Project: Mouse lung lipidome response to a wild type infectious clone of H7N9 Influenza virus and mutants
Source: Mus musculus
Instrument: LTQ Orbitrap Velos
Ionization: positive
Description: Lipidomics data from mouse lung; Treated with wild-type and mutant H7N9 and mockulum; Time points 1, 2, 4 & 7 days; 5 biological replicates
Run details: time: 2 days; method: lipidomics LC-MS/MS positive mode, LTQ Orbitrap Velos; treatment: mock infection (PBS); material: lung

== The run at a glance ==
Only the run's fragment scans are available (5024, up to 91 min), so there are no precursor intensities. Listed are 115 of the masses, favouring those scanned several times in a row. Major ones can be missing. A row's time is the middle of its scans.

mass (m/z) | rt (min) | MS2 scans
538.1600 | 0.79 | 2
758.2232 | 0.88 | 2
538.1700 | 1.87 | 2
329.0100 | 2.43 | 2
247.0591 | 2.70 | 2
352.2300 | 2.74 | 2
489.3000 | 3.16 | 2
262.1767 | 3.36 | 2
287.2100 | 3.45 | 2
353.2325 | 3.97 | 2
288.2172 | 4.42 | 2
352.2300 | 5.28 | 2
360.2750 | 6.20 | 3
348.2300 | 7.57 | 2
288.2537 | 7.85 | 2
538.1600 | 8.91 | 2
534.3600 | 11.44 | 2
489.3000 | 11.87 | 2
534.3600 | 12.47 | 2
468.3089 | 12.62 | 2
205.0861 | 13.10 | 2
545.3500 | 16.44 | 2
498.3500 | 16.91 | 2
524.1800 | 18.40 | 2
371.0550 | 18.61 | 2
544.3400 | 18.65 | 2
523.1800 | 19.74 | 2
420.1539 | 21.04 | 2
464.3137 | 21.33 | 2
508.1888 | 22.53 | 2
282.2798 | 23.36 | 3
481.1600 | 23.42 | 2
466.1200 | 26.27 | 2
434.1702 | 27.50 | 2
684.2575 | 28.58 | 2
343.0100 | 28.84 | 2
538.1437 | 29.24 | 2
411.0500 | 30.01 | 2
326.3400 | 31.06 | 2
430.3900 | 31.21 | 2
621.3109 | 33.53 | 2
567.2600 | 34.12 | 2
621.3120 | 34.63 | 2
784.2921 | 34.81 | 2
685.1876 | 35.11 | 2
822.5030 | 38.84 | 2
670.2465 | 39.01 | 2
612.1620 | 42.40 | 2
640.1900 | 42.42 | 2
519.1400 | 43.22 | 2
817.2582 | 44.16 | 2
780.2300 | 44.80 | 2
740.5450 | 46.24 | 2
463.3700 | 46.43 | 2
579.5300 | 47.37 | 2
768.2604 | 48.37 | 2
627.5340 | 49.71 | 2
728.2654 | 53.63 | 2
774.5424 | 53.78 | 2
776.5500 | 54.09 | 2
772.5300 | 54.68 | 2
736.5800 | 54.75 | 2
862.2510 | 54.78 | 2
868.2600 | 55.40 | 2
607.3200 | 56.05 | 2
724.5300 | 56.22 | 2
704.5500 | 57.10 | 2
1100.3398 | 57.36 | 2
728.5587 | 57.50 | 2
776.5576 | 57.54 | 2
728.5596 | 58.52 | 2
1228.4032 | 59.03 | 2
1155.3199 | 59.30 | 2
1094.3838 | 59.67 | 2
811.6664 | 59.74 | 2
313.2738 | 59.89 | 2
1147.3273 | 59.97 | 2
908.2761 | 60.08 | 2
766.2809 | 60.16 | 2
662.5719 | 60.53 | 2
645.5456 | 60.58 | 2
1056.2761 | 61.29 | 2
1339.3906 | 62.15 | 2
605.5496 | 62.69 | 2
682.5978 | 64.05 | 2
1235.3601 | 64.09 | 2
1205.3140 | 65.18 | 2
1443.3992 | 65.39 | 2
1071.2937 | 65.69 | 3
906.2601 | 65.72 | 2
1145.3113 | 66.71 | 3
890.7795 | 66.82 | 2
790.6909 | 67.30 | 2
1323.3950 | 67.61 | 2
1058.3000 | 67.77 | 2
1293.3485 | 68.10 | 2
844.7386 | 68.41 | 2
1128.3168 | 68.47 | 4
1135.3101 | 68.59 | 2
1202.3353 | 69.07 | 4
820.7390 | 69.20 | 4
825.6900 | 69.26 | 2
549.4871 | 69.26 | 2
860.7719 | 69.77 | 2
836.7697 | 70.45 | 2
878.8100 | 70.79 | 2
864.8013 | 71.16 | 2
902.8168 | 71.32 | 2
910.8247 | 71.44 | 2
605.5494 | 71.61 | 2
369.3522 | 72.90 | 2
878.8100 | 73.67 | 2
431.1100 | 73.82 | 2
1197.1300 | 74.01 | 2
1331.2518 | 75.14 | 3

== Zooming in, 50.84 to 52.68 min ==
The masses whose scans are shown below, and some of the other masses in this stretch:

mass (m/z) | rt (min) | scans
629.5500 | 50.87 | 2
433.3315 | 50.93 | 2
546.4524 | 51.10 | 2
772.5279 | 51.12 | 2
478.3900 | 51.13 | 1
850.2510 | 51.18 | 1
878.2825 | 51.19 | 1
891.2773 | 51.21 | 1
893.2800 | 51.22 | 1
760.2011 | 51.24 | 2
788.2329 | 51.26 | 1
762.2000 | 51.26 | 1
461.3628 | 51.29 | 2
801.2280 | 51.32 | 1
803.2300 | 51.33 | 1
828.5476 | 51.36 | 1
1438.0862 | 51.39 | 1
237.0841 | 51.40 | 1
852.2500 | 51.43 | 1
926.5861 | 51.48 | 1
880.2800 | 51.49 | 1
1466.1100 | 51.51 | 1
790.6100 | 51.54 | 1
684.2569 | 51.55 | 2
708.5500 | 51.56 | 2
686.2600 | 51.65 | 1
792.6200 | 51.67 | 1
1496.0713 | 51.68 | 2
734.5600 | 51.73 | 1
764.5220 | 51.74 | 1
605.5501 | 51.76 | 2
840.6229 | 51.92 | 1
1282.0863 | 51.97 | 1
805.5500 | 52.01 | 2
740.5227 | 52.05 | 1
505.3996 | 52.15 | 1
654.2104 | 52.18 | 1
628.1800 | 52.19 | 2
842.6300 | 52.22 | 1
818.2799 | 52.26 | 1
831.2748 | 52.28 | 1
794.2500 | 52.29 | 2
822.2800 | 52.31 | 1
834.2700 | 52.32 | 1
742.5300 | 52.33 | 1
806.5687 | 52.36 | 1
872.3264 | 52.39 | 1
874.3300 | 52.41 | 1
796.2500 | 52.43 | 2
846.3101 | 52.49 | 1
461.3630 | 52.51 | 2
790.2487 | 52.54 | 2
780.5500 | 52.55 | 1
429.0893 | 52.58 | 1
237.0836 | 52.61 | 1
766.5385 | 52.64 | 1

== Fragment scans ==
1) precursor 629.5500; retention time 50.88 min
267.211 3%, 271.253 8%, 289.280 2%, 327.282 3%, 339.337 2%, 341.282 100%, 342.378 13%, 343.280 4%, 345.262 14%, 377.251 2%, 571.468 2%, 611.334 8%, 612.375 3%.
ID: Best ion formula, uncertain: C41H73O4+.

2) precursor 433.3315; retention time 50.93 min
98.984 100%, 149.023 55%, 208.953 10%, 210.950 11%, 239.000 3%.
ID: Best ion formula, uncertain: C27H45O4+. Much of the strong signal is not assigned to this ion.

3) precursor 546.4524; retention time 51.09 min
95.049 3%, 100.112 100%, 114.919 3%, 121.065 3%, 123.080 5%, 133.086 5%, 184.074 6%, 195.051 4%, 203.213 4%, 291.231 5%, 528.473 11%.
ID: Best ion formula, uncertain: C34H60NO4+. Confidence 0.64.
Fragment ions:
  100.112 = C6H14N+
  123.080 = C8H11O+
  291.231 = C19H31O2+

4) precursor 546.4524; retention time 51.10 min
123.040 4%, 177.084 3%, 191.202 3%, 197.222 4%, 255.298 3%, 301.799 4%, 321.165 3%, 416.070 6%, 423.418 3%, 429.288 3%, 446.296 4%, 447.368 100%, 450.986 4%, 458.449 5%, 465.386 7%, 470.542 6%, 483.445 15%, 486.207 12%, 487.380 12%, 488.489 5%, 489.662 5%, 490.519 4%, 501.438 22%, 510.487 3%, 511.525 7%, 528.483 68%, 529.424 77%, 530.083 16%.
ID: Best ion formula, uncertain: C34H60NO4+.

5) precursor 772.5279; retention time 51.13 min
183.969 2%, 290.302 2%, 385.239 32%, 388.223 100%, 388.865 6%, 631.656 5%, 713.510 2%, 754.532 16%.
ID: Composition C45H75NO7P+; not identified further. A better scan would help confirm this.

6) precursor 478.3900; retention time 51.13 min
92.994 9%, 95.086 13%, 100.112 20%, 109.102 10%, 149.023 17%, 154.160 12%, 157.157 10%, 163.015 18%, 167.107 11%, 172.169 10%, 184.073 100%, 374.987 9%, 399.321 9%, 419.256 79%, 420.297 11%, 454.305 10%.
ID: By mass alone: 154.160 C10H20N+, 109.102 C8H13+, 100.112 C6H14N+, 95.086 C7H11+.

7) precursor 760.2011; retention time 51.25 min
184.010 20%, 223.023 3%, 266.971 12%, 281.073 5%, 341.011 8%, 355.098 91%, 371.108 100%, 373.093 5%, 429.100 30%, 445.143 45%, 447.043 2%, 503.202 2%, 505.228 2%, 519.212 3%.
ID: Reads as siloxane background ion. A better scan would help confirm this. Confidence 0.93.

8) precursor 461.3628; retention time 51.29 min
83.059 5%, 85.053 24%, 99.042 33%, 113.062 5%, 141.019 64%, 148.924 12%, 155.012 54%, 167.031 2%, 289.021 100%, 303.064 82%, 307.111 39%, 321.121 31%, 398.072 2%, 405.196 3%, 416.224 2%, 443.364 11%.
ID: Best ion formula, uncertain: C29H49O4+. A better scan would help confirm this. Much of the strong signal is not assigned to this ion.

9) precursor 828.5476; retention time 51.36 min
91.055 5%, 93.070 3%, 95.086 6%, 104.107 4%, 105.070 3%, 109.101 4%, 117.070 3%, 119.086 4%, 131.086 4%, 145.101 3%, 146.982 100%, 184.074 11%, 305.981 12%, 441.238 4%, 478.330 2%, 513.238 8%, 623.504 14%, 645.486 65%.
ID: Lipid PC 38:6 (C46H80NO8P, [M+Na]+); chains and positions are not fixed. Confidence 0.92.
Fragment ions:
  91.055 = C7H7+
  95.086 = C7H11+
  104.107 = C5H14NO+
  146.982 = C2H5NaO4P+
  513.238 = C27H39NaO6P+

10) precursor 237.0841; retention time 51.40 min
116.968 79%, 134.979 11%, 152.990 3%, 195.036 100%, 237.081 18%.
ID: Probably not a sample metabolite as such: calcium adduct ion, CaC8H21O3S+. Confidence 0.93.

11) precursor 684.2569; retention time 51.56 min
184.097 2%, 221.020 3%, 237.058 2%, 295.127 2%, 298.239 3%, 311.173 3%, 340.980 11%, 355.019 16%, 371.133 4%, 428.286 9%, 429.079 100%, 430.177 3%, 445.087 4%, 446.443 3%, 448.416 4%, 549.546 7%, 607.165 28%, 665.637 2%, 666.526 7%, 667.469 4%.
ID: Reads as siloxane background ion. A better scan would help confirm this. Confidence 0.93.

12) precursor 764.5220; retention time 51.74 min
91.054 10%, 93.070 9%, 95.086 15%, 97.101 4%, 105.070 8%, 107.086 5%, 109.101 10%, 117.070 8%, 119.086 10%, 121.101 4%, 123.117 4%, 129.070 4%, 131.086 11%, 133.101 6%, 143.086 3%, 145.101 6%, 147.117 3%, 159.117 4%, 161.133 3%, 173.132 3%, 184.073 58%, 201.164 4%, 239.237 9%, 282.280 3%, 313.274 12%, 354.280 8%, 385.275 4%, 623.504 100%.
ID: Composition C43H75NO8P+; not identified further. Confidence 1.00. Likely class: Glycerophospholipids.
Fragment ions:
  91.054 = C7H7+
  93.070 = C7H9+
  95.086 = C7H11+
  97.101 = C7H13+
  105.070 = C8H9+
  107.086 = C8H11+
  109.101 = C8H13+
  117.070 = C9H9+
  119.086 = C9H11+
  121.101 = C9H13+
  123.117 = C9H15+
  131.086 = C10H11+
  133.101 = C10H13+
  145.101 = C11H13+
  159.117 = C12H15+
  184.073 = C5H15NO4P+
  239.237 = C16H31O+
  313.274 = C19H37O3+
  354.280 = C24H36NO+
  385.275 = C25H37O3+
  623.504 = C41H67O4+

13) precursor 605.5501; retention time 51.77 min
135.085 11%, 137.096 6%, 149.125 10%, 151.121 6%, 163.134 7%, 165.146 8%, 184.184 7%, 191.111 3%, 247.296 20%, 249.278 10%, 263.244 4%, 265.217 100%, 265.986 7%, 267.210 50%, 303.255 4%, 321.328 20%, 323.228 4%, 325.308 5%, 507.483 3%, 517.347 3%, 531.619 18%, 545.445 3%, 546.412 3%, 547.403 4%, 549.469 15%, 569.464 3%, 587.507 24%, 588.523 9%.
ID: Likely formula C39H74O5 ([M+H-H2O]+, ion C39H73O4+). Confidence 0.88. Likely class: Glycerolipids. A better scan would help confirm this.
Fragment ions:
  137.096 = C9H13O+
  265.217 = C17H29O2+
  267.210 = C20H27+

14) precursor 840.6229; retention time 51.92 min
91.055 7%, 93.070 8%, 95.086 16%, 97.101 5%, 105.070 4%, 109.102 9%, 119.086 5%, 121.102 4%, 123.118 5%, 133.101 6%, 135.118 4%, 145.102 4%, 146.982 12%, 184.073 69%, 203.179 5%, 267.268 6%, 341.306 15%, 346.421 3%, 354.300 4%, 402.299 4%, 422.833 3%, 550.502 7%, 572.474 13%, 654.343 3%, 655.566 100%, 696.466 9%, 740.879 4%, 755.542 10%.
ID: By mass alone: 133.101 C10H13+, 119.086 C9H11+, 109.102 C8H13+, 95.086 C7H11+, 93.070 C7H9+, 91.055 C7H7+.

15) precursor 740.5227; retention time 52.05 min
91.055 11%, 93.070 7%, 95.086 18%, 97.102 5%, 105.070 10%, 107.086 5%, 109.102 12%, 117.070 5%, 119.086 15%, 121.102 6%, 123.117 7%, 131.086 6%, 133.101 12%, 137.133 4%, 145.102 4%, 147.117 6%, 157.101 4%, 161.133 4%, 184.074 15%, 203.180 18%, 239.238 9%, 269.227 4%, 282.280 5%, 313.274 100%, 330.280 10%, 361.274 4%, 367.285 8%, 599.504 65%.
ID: Composition C41H75NO8P+; not identified further. Confidence 1.00. Likely class: Glycerophospholipids.
Fragment ions:
  91.055 = C7H7+
  93.070 = C7H9+
  95.086 = C7H11+
  97.102 = C7H13+
  105.070 = C8H9+
  107.086 = C8H11+
  109.102 = C8H13+
  117.070 = C9H9+
  119.086 = C9H11+
  121.102 = C9H13+
  123.117 = C9H15+
  131.086 = C10H11+
  133.101 = C10H13+
  147.117 = C11H15+
  184.074 = C5H15NO4P+
  203.180 = C15H23+
  239.238 = C16H31O+
  269.227 = C20H29+
  282.280 = C18H36NO+
  313.274 = C19H37O3+
  330.280 = C22H36NO+
  367.285 = C22H39O4+
  599.504 = C39H67O4+

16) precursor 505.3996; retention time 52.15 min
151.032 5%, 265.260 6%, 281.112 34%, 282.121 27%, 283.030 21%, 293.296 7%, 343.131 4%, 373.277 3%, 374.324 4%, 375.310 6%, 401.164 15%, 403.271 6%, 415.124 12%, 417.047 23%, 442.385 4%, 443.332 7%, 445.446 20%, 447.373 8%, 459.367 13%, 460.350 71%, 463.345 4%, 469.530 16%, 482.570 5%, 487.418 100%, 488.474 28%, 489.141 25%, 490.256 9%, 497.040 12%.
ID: Reads as siloxane background ion. A better scan would help confirm this. Confidence 0.93.

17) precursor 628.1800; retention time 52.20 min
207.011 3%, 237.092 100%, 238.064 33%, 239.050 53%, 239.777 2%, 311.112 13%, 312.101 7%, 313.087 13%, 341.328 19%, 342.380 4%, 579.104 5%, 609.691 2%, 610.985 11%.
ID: Formula candidates: C32H31NNaO11+, score 0.23.

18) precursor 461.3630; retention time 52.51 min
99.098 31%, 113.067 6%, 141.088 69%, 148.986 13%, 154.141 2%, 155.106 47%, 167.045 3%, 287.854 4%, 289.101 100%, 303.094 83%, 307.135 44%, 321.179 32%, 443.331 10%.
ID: Best ion formula, uncertain: C29H49O4+. A better scan would help confirm this. Much of the strong signal is not assigned to this ion.

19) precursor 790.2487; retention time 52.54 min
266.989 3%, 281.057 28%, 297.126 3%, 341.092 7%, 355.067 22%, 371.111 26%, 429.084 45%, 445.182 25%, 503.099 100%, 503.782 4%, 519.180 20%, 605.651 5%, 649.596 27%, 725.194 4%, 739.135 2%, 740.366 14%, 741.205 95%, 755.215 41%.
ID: Reads as siloxane background ion. A better scan would help confirm this. Confidence 0.93.

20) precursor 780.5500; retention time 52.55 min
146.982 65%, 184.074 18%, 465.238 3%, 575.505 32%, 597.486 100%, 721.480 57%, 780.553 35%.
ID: Likely formula C42H80NO8P ([M+Na]+, ion C42H80NNaO8P+). Confidence 0.83. Likely class: Glycerophospholipids.
Fragment ions:
  146.982 = C2H5NaO4P+
  575.505 = C37H67O4+
  721.480 = C39H71NaO8P+
  780.553 = C42H80NNaO8P+ precursor

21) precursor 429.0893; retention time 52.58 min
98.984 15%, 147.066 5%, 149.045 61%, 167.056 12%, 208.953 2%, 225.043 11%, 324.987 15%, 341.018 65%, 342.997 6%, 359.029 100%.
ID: Reads as siloxane background ion. Confidence 0.95.

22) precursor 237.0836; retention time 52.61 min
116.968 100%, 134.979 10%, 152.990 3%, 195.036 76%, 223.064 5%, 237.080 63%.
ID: Reads as inorganic or metal-containing ion. Confidence 0.93.

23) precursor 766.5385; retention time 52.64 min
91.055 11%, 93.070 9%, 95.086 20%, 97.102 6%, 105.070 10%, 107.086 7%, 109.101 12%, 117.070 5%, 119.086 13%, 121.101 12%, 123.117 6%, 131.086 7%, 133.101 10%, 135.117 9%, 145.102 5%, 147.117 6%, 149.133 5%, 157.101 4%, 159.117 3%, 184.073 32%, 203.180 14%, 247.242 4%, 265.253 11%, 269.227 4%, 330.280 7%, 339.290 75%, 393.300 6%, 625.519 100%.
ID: Composition C43H77NO8P+; not identified further. Confidence 1.00. Likely class: Glycerophospholipids.
Fragment ions:
  91.055 = C7H7+
  93.070 = C7H9+
  95.086 = C7H11+
  97.102 = C7H13+
  105.070 = C8H9+
  107.086 = C8H11+
  109.101 = C8H13+
  117.070 = C9H9+
  119.086 = C9H11+
  121.101 = C9H13+
  123.117 = C9H15+
  131.086 = C10H11+
  133.101 = C10H13+
  135.117 = C10H15+
  145.102 = C11H13+
  147.117 = C11H15+
  149.133 = C11H17+
  184.073 = C5H15NO4P+
  203.180 = C15H23+
  265.253 = C18H33O+
  330.280 = C22H36NO+
  339.290 = C21H39O3+
  393.300 = C24H41O4+
  625.519 = C41H69O4+

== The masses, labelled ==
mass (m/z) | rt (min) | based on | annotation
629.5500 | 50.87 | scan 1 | tentatively C41H73O4+
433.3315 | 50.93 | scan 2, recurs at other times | tentatively C27H45O4+ (the spectrum may be mixed) (perhaps background, or a peak's tail)
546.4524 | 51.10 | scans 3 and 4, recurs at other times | tentatively C34H60NO4+ (perhaps background, or a peak's tail)
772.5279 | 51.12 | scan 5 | probably C45H75NO7P+
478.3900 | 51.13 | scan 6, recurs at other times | unknown (perhaps background, or a peak's tail)
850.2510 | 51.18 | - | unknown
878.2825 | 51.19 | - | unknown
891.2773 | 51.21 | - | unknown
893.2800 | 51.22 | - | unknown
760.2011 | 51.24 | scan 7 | probably a siloxane background ion
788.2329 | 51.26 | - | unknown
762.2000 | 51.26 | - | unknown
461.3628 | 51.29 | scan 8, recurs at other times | tentatively C29H49O4+ (the spectrum may be mixed) (perhaps background, or a peak's tail)
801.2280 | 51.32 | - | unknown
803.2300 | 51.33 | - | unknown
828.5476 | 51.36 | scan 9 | PC 38:6, C46H80NO8P [M+Na]+
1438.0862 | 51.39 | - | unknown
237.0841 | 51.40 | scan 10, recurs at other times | probably a calcium adduct ion (perhaps background, or a peak's tail)
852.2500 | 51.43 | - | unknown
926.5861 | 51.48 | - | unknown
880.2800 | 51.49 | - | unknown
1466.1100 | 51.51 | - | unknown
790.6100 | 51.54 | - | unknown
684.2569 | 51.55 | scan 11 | probably a siloxane background ion
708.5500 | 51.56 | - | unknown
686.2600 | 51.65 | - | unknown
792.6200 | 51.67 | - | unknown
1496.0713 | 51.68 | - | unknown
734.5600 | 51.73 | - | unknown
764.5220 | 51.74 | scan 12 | C43H75NO8P+
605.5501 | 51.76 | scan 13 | probably C39H74O5 [M+H-H2O]+
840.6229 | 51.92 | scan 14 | unknown
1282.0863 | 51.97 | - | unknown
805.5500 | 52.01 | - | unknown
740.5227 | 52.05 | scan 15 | C41H75NO8P+
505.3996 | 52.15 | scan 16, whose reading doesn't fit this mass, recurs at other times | unknown (perhaps background, or a peak's tail)
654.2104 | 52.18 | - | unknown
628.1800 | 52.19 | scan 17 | unknown
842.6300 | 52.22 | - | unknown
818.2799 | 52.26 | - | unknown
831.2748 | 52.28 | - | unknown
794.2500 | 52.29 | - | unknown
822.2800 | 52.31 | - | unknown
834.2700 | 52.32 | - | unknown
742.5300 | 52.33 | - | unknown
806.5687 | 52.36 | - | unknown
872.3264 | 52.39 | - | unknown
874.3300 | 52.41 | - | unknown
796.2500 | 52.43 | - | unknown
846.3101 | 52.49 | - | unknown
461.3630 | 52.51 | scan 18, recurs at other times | tentatively C29H49O4+ (the spectrum may be mixed) (perhaps background, or a peak's tail)
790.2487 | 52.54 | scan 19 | probably a siloxane background ion
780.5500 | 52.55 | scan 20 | probably C42H80NO8P [M+Na]+
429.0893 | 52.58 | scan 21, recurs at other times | probably a siloxane background ion (perhaps background, or a peak's tail)
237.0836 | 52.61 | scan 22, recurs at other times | probably an inorganic or metal-containing ion (perhaps background, or a peak's tail)
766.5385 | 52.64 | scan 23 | C43H77NO8P+